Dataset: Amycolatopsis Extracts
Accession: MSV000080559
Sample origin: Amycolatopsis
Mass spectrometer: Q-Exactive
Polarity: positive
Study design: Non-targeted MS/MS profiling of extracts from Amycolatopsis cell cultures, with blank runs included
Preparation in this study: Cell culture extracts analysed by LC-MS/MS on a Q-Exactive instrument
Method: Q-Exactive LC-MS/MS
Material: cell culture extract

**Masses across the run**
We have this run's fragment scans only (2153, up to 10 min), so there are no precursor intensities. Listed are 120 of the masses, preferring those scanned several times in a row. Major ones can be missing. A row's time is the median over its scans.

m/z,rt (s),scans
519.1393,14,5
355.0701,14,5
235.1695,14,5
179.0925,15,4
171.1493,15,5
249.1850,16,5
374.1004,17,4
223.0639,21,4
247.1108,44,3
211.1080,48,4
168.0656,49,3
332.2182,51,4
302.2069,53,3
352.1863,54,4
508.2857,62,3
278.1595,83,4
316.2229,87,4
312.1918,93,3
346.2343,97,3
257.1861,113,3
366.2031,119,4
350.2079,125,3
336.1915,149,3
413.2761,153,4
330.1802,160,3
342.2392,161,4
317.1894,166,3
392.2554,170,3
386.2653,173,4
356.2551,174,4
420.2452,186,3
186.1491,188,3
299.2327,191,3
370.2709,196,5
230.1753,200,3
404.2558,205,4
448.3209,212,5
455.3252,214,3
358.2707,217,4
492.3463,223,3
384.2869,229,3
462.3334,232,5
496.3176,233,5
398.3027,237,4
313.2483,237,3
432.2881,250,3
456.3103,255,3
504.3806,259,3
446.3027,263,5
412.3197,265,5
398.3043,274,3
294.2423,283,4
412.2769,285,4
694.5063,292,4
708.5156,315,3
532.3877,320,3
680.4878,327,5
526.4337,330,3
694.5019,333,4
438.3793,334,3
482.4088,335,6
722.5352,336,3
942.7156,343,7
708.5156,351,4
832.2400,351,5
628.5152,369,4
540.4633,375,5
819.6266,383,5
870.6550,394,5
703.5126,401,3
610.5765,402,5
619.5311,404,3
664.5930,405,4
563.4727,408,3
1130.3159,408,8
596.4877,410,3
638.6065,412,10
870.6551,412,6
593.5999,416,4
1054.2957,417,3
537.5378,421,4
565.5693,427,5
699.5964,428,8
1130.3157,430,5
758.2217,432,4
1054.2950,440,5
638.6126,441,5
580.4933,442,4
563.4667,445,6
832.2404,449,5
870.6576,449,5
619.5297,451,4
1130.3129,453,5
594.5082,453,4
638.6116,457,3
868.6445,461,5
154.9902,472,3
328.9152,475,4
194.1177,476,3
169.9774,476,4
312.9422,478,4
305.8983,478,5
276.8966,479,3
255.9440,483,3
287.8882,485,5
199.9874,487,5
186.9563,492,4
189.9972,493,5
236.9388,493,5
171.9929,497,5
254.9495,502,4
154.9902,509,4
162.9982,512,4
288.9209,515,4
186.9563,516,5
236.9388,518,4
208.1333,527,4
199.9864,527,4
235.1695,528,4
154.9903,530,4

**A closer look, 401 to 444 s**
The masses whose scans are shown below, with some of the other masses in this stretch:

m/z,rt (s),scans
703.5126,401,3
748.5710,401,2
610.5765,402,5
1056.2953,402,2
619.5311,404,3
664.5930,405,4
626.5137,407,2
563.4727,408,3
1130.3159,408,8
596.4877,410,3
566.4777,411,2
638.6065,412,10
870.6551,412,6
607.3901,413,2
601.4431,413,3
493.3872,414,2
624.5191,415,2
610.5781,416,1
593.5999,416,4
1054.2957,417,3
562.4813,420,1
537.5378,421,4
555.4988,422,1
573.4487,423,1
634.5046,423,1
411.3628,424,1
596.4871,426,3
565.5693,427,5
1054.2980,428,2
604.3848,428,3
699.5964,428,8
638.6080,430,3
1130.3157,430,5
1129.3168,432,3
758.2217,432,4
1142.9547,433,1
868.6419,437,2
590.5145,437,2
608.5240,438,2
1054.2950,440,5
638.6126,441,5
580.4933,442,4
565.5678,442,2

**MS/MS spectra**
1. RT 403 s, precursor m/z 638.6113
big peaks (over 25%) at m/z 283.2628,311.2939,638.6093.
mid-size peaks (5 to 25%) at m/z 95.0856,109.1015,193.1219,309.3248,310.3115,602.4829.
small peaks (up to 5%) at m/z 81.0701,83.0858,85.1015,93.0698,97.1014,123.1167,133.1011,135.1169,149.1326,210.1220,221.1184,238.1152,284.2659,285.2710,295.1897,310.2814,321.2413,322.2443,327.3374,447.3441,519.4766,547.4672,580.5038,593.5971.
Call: Composition C40H80NO4+; not identified further. (p = 0.95).
Annotated peaks: 81.0701 C6H9+; 83.0858 C6H11+; 85.1015 C6H13+; 95.0856 C7H11+; 109.1015 C8H13+; 193.1219 C12H17O2+; 283.2628 C18H35O2+; 310.3115 C20H40NO+; 311.2939 C20H39O2+; 321.2413 C20H33O3+; 638.6093 precursor

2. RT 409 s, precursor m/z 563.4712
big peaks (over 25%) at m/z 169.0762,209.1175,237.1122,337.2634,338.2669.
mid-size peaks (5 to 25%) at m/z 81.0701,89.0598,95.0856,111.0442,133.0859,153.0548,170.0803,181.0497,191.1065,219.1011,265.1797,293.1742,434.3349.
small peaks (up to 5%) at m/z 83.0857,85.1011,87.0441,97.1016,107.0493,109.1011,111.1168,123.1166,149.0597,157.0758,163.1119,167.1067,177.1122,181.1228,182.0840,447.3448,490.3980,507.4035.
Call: By mass alone: 153.0548 C8H9O3+, 111.0442 C6H7O2+, 95.0856 C7H11+, 89.0598 C4H9O2+, 81.0701 C6H9+.

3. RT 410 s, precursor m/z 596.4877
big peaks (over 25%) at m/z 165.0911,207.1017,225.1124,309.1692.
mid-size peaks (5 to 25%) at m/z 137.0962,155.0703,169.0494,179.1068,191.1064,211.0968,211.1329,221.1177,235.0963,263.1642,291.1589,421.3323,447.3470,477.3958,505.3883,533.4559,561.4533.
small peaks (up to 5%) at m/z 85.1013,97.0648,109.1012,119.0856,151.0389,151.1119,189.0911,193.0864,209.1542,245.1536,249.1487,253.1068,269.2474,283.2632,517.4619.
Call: Ion C35H66NO6+, likely [M+NH4]+ of C35H62O6; structure open. (p = 0.98).
Annotated peaks: 119.0856 C9H11+; 137.0962 C9H13O+; 151.0389 C8H7O3+; 155.0703 C8H11O3+; 165.0911 C10H13O2+; 169.0494 C8H9O4+; 179.1068 C11H15O2+; 191.1064 C12H15O2+; 207.1017 C12H15O3+; 209.1542 C13H21O2+; 211.0968 C11H15O4+; 211.1329 C12H19O3+; 221.1177 C13H17O3+; 225.1124 C12H17O4+; 235.0963 C13H15O4+; 263.1642 C16H23O3+; 291.1589 C17H23O4+; 309.1692 C17H25O5+; 421.3323 C26H45O4+; 477.3958 C30H53O4+; 533.4559 C34H61O4+; 561.4533 C35H61O5+

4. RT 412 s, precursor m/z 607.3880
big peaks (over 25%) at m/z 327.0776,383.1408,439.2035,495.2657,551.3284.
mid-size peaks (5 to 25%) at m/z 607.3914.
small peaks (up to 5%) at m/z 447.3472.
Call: Ion C38H56O4P+, likely [M+H]+ of C38H55O4P; structure open. (p = 0.97). Class: Organic phosphoric acids and derivatives.
Annotated peaks: 327.0776 C18H16O4P+; 383.1408 C22H24O4P+; 439.2035 C26H32O4P+; 495.2657 C30H40O4P+; 551.3284 C34H48O4P+; 607.3914 precursor
Ranked candidates for C38H55O4P [M+H]+: CC(C)(C)c1ccc(OP(=O)(Oc2ccc(C(C)(C)C)cc2C(C)(C)C)Oc2ccc(C(C)(C)C)cc2C(C)(C)C)cc1 (in silico) (0.15); (2-tert-butylphenyl) bis(2,4-ditert-butylphenyl) phosphate, CC(C)(C)c1ccc(OP(=O)(Oc2ccccc2C(C)(C)C)Oc2ccc(C(C)(C)C)cc2C(C)(C)C)c(C(C)(C)C)c1 (0.14); other (0.71)

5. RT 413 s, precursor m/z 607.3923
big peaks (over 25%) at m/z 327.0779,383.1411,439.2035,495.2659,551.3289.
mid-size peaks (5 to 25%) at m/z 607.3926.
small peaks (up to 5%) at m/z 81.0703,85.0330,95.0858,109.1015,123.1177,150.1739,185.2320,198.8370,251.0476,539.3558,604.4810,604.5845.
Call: Ion C38H56O4P+, likely [M+H]+ of C38H55O4P; structure open. (p = 0.96). Class: Organic phosphoric acids and derivatives.
Annotated peaks: 95.0858 C7H11+; 327.0779 C18H16O4P+; 383.1411 C22H24O4P+; 439.2035 C26H32O4P+; 495.2659 C30H40O4P+; 551.3289 C34H48O4P+; 607.3926 precursor
Ranked candidates for C38H55O4P [M+H]+: CC(C)(C)c1ccc(OP(=O)(Oc2ccc(C(C)(C)C)cc2C(C)(C)C)Oc2ccc(C(C)(C)C)cc2C(C)(C)C)cc1 (in silico) (0.15); (2-tert-butylphenyl) bis(2,4-ditert-butylphenyl) phosphate, CC(C)(C)c1ccc(OP(=O)(Oc2ccccc2C(C)(C)C)Oc2ccc(C(C)(C)C)cc2C(C)(C)C)c(C(C)(C)C)c1 (0.14); other (0.71)

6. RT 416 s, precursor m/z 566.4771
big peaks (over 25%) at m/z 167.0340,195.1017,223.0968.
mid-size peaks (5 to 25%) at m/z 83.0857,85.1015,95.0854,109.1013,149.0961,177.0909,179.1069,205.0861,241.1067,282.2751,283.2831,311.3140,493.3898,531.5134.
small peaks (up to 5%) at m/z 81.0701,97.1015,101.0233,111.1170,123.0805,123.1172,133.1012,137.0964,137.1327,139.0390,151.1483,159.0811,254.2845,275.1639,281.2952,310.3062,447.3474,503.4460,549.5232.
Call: Ion C34H64NO5+, likely [M+NH4]+ of C34H60O5; structure open. (p = 0.95).
Annotated peaks: 83.0857 C6H11+; 85.1015 C6H13+; 95.0854 C7H11+; 101.0233 C4H5O3+; 109.1013 C8H13+; 123.1172 C9H15+; 137.0964 C9H13O+; 149.0961 C10H13O+; 167.0340 C8H7O4+; 177.0909 C11H13O2+; 179.1069 C11H15O2+; 195.1017 C11H15O3+; 205.0861 C12H13O3+; 223.0968 C12H15O4+; 241.1067 C12H17O5+; 493.3898 C30H53O5+

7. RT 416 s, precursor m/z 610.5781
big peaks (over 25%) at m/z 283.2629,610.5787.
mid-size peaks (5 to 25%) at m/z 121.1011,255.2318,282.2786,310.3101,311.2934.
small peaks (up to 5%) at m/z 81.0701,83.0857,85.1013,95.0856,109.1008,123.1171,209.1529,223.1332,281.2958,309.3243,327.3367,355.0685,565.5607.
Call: Best ion formula, uncertain: C38H76NO4+. (p = 0.82).
Annotated peaks: 95.0856 C7H11+; 121.1011 C9H13+; 223.1332 C13H19O3+; 255.2318 C16H31O2+; 282.2786 C18H36NO+; 283.2629 C18H35O2+; 310.3101 C20H40NO+; 311.2934 C20H39O2+; 610.5787 precursor

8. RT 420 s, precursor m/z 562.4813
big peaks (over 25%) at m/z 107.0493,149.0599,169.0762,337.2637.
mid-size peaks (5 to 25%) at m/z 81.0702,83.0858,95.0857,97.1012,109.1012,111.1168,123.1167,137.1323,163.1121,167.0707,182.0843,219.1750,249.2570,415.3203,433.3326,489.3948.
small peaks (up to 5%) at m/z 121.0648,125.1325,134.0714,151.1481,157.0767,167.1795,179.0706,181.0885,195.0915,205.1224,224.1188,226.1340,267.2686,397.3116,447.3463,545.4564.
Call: Ion C35H64NO4+, likely [M+NH4]+ of C35H60O4; structure open.

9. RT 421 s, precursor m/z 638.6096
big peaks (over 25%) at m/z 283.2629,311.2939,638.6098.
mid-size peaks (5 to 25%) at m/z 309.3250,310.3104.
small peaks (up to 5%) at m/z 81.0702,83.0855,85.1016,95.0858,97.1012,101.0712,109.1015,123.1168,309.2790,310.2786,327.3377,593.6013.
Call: Composition C40H80NO4+; not identified further. (p = 0.95).
Annotated peaks: 283.2629 C18H35O2+; 310.3104 C20H40NO+; 311.2939 C20H39O2+; 638.6098 precursor

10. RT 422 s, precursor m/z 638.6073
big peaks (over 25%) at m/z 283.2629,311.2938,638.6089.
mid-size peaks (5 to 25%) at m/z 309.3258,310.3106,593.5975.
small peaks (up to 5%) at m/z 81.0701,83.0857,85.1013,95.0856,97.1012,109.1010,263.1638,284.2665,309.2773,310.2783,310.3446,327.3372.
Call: Composition C40H80NO4+; not identified further. (p = 0.95).
Annotated peaks: 283.2629 C18H35O2+; 310.3106 C20H40NO+; 311.2938 C20H39O2+; 638.6089 precursor

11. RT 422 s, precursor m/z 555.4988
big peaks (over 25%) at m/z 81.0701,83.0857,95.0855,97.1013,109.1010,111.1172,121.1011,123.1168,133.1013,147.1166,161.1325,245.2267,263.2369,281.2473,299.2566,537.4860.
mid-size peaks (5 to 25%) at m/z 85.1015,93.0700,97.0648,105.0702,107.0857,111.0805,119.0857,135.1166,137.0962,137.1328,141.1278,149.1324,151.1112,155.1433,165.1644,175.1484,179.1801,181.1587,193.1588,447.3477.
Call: Ion C34H67O5+, likely [M+H]+ of C34H66O5; structure open. (p = 0.81).
Annotated peaks: 81.0701 C6H9+; 83.0857 C6H11+; 85.1015 C6H13+; 93.0700 C7H9+; 95.0855 C7H11+; 97.0648 C6H9O+; 97.1013 C7H13+; 105.0702 C8H9+; 107.0857 C8H11+; 109.1010 C8H13+; 111.0805 C7H11O+; 111.1172 C8H15+; 119.0857 C9H11+; 121.1011 C9H13+; 123.1168 C9H15+; 133.1013 C10H13+; 135.1166 C10H15+; 137.0962 C9H13O+; 137.1328 C10H17+; 141.1278 C9H17O+; 147.1166 C11H15+; 149.1324 C11H17+; 151.1112 C10H15O+; 155.1433 C10H19O+; 161.1325 C12H17+; 165.1644 C12H21+; 175.1484 C13H19+; 179.1801 C13H23+; 181.1587 C12H21O+; 193.1588 C13H21O+; 245.2267 C18H29+; 263.2369 C18H31O+; 281.2473 C18H33O2+; 537.4860 C34H65O4+

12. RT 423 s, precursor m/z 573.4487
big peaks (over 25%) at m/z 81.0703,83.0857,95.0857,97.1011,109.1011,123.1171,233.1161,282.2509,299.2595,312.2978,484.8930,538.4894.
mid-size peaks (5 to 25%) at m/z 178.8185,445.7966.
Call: By mass alone: 123.1171 C9H15+, 109.1011 C8H13+, 97.1011 C7H13+, 95.0857 C7H11+, 83.0857 C6H11+, 81.0703 C6H9+. Formula candidates: C31H61N2O7+, score 0.15; C36H61O5+, score 0.08.

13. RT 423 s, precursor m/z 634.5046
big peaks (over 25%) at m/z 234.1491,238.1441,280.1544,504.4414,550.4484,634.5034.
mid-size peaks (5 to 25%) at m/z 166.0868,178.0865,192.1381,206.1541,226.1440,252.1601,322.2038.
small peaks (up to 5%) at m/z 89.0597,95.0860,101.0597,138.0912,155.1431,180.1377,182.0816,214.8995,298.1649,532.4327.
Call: Formula candidates: C38H68NO6+, score 0.87; C35H72NO6S+, score 0.10. Assuming C38H68NO6+: fragment formulas: 550.4484 C33H60NO5+, 504.4414 C32H58NO3+, 298.1649 C15H24NO5+, 280.1544 C15H22NO4+, 252.1601 C14H22NO3+, 238.1441 C13H20NO3+, 234.1491 C14H20NO2+, 226.1440 C12H20NO3+, 206.1541 C13H20NO+, 192.1381 C12H18NO+, 178.0865 C10H12NO2+, 166.0868 C9H12NO2+, 155.1431 C10H19O+, 95.0860 C7H11+.

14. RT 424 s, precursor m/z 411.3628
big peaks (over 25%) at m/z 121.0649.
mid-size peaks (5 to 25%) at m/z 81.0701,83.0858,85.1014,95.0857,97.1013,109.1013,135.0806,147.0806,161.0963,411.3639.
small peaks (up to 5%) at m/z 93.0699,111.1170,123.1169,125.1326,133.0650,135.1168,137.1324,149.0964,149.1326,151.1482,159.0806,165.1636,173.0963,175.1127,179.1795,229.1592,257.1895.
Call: Composition C29H47O+; not identified further. (p = 1.00).
Annotated peaks: 81.0701 C6H9+; 83.0858 C6H11+; 85.1014 C6H13+; 95.0857 C7H11+; 97.1013 C7H13+; 109.1013 C8H13+; 111.1170 C8H15+; 121.0649 C8H9O+; 123.1169 C9H15+; 135.0806 C9H11O+; 147.0806 C10H11O+; 161.0963 C11H13O+; 411.3639 precursor

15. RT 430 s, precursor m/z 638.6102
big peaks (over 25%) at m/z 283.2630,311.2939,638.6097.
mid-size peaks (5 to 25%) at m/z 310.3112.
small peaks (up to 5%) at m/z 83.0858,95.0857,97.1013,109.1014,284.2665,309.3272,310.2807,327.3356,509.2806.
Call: Composition C40H80NO4+; not identified further. (p = 0.95).
Annotated peaks: 283.2630 C18H35O2+; 310.3112 C20H40NO+; 311.2939 C20H39O2+; 638.6097 precursor

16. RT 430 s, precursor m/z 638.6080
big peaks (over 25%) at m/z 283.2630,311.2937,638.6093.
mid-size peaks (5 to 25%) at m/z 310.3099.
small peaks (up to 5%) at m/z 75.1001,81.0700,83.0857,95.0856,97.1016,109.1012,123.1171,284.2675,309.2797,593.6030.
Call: Composition C40H80NO4+; not identified further. (p = 0.95).
Annotated peaks: 283.2630 C18H35O2+; 310.3099 C20H40NO+; 311.2937 C20H39O2+; 638.6093 precursor

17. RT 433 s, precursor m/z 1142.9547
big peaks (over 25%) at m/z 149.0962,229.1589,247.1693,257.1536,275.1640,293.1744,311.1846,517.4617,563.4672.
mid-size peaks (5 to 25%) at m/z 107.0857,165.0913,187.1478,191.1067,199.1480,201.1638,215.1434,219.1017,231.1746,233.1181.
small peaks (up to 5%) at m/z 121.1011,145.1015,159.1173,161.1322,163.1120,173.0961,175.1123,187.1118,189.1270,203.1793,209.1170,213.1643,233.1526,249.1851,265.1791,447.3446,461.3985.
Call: By mass alone: 149.0962 C10H13O+, 107.0857 C8H11+.

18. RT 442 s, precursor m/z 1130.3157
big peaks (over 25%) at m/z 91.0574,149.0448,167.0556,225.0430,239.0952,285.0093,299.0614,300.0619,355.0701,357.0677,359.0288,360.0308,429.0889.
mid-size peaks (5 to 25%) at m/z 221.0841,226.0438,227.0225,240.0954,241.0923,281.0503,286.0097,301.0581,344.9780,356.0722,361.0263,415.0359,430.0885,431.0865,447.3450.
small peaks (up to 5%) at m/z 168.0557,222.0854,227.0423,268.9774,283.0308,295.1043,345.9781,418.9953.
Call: Reads as siloxane background ion. (p = 0.95)

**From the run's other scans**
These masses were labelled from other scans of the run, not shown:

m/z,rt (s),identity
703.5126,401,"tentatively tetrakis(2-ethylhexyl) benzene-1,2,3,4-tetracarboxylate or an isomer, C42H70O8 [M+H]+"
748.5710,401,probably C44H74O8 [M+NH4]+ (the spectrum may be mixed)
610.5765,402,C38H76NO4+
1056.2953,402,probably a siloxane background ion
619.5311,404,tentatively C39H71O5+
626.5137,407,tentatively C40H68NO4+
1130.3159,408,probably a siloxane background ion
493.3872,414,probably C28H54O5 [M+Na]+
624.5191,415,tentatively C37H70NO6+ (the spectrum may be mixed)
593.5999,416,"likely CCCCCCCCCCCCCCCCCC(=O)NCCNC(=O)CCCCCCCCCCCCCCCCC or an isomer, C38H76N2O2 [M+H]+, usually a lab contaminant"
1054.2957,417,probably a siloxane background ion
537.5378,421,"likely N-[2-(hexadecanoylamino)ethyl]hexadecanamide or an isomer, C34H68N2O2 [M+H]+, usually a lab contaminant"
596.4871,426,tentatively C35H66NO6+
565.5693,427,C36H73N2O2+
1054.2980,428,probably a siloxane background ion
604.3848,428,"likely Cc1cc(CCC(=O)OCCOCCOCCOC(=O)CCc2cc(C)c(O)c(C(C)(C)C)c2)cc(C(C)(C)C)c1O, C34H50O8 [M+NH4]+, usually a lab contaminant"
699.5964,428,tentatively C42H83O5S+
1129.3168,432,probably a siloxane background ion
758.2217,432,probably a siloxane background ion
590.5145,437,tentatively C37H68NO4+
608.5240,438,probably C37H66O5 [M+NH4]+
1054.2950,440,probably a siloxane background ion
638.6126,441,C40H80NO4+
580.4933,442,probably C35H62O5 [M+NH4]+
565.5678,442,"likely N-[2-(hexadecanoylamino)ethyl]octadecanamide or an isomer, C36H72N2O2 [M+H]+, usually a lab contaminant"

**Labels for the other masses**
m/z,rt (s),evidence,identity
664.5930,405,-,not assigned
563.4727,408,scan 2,not assigned
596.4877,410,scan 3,probably C35H62O6 [M+NH4]+
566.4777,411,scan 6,probably C34H60O5 [M+NH4]+
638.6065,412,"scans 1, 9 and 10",C40H80NO4+
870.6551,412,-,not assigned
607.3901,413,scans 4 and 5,probably C38H55O4P [M+H]+
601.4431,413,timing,probably [M+Na]+ of the molecule that gives 596.4877 (C35H62O6)
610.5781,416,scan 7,tentatively C38H76NO4+
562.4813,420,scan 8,probably C35H60O4 [M+NH4]+
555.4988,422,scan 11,probably C34H66O5 [M+H]+
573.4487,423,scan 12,not assigned
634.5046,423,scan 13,not assigned
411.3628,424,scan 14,C29H47O+
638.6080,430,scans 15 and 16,C40H80NO4+
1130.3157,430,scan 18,probably a siloxane background ion
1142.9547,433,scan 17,not assigned
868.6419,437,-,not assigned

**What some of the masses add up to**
- At 410 s, 2 masses probably come from one molecule, C35H62O6: 596.4877 [M+NH4]+ and 601.4431 [M+Na]+.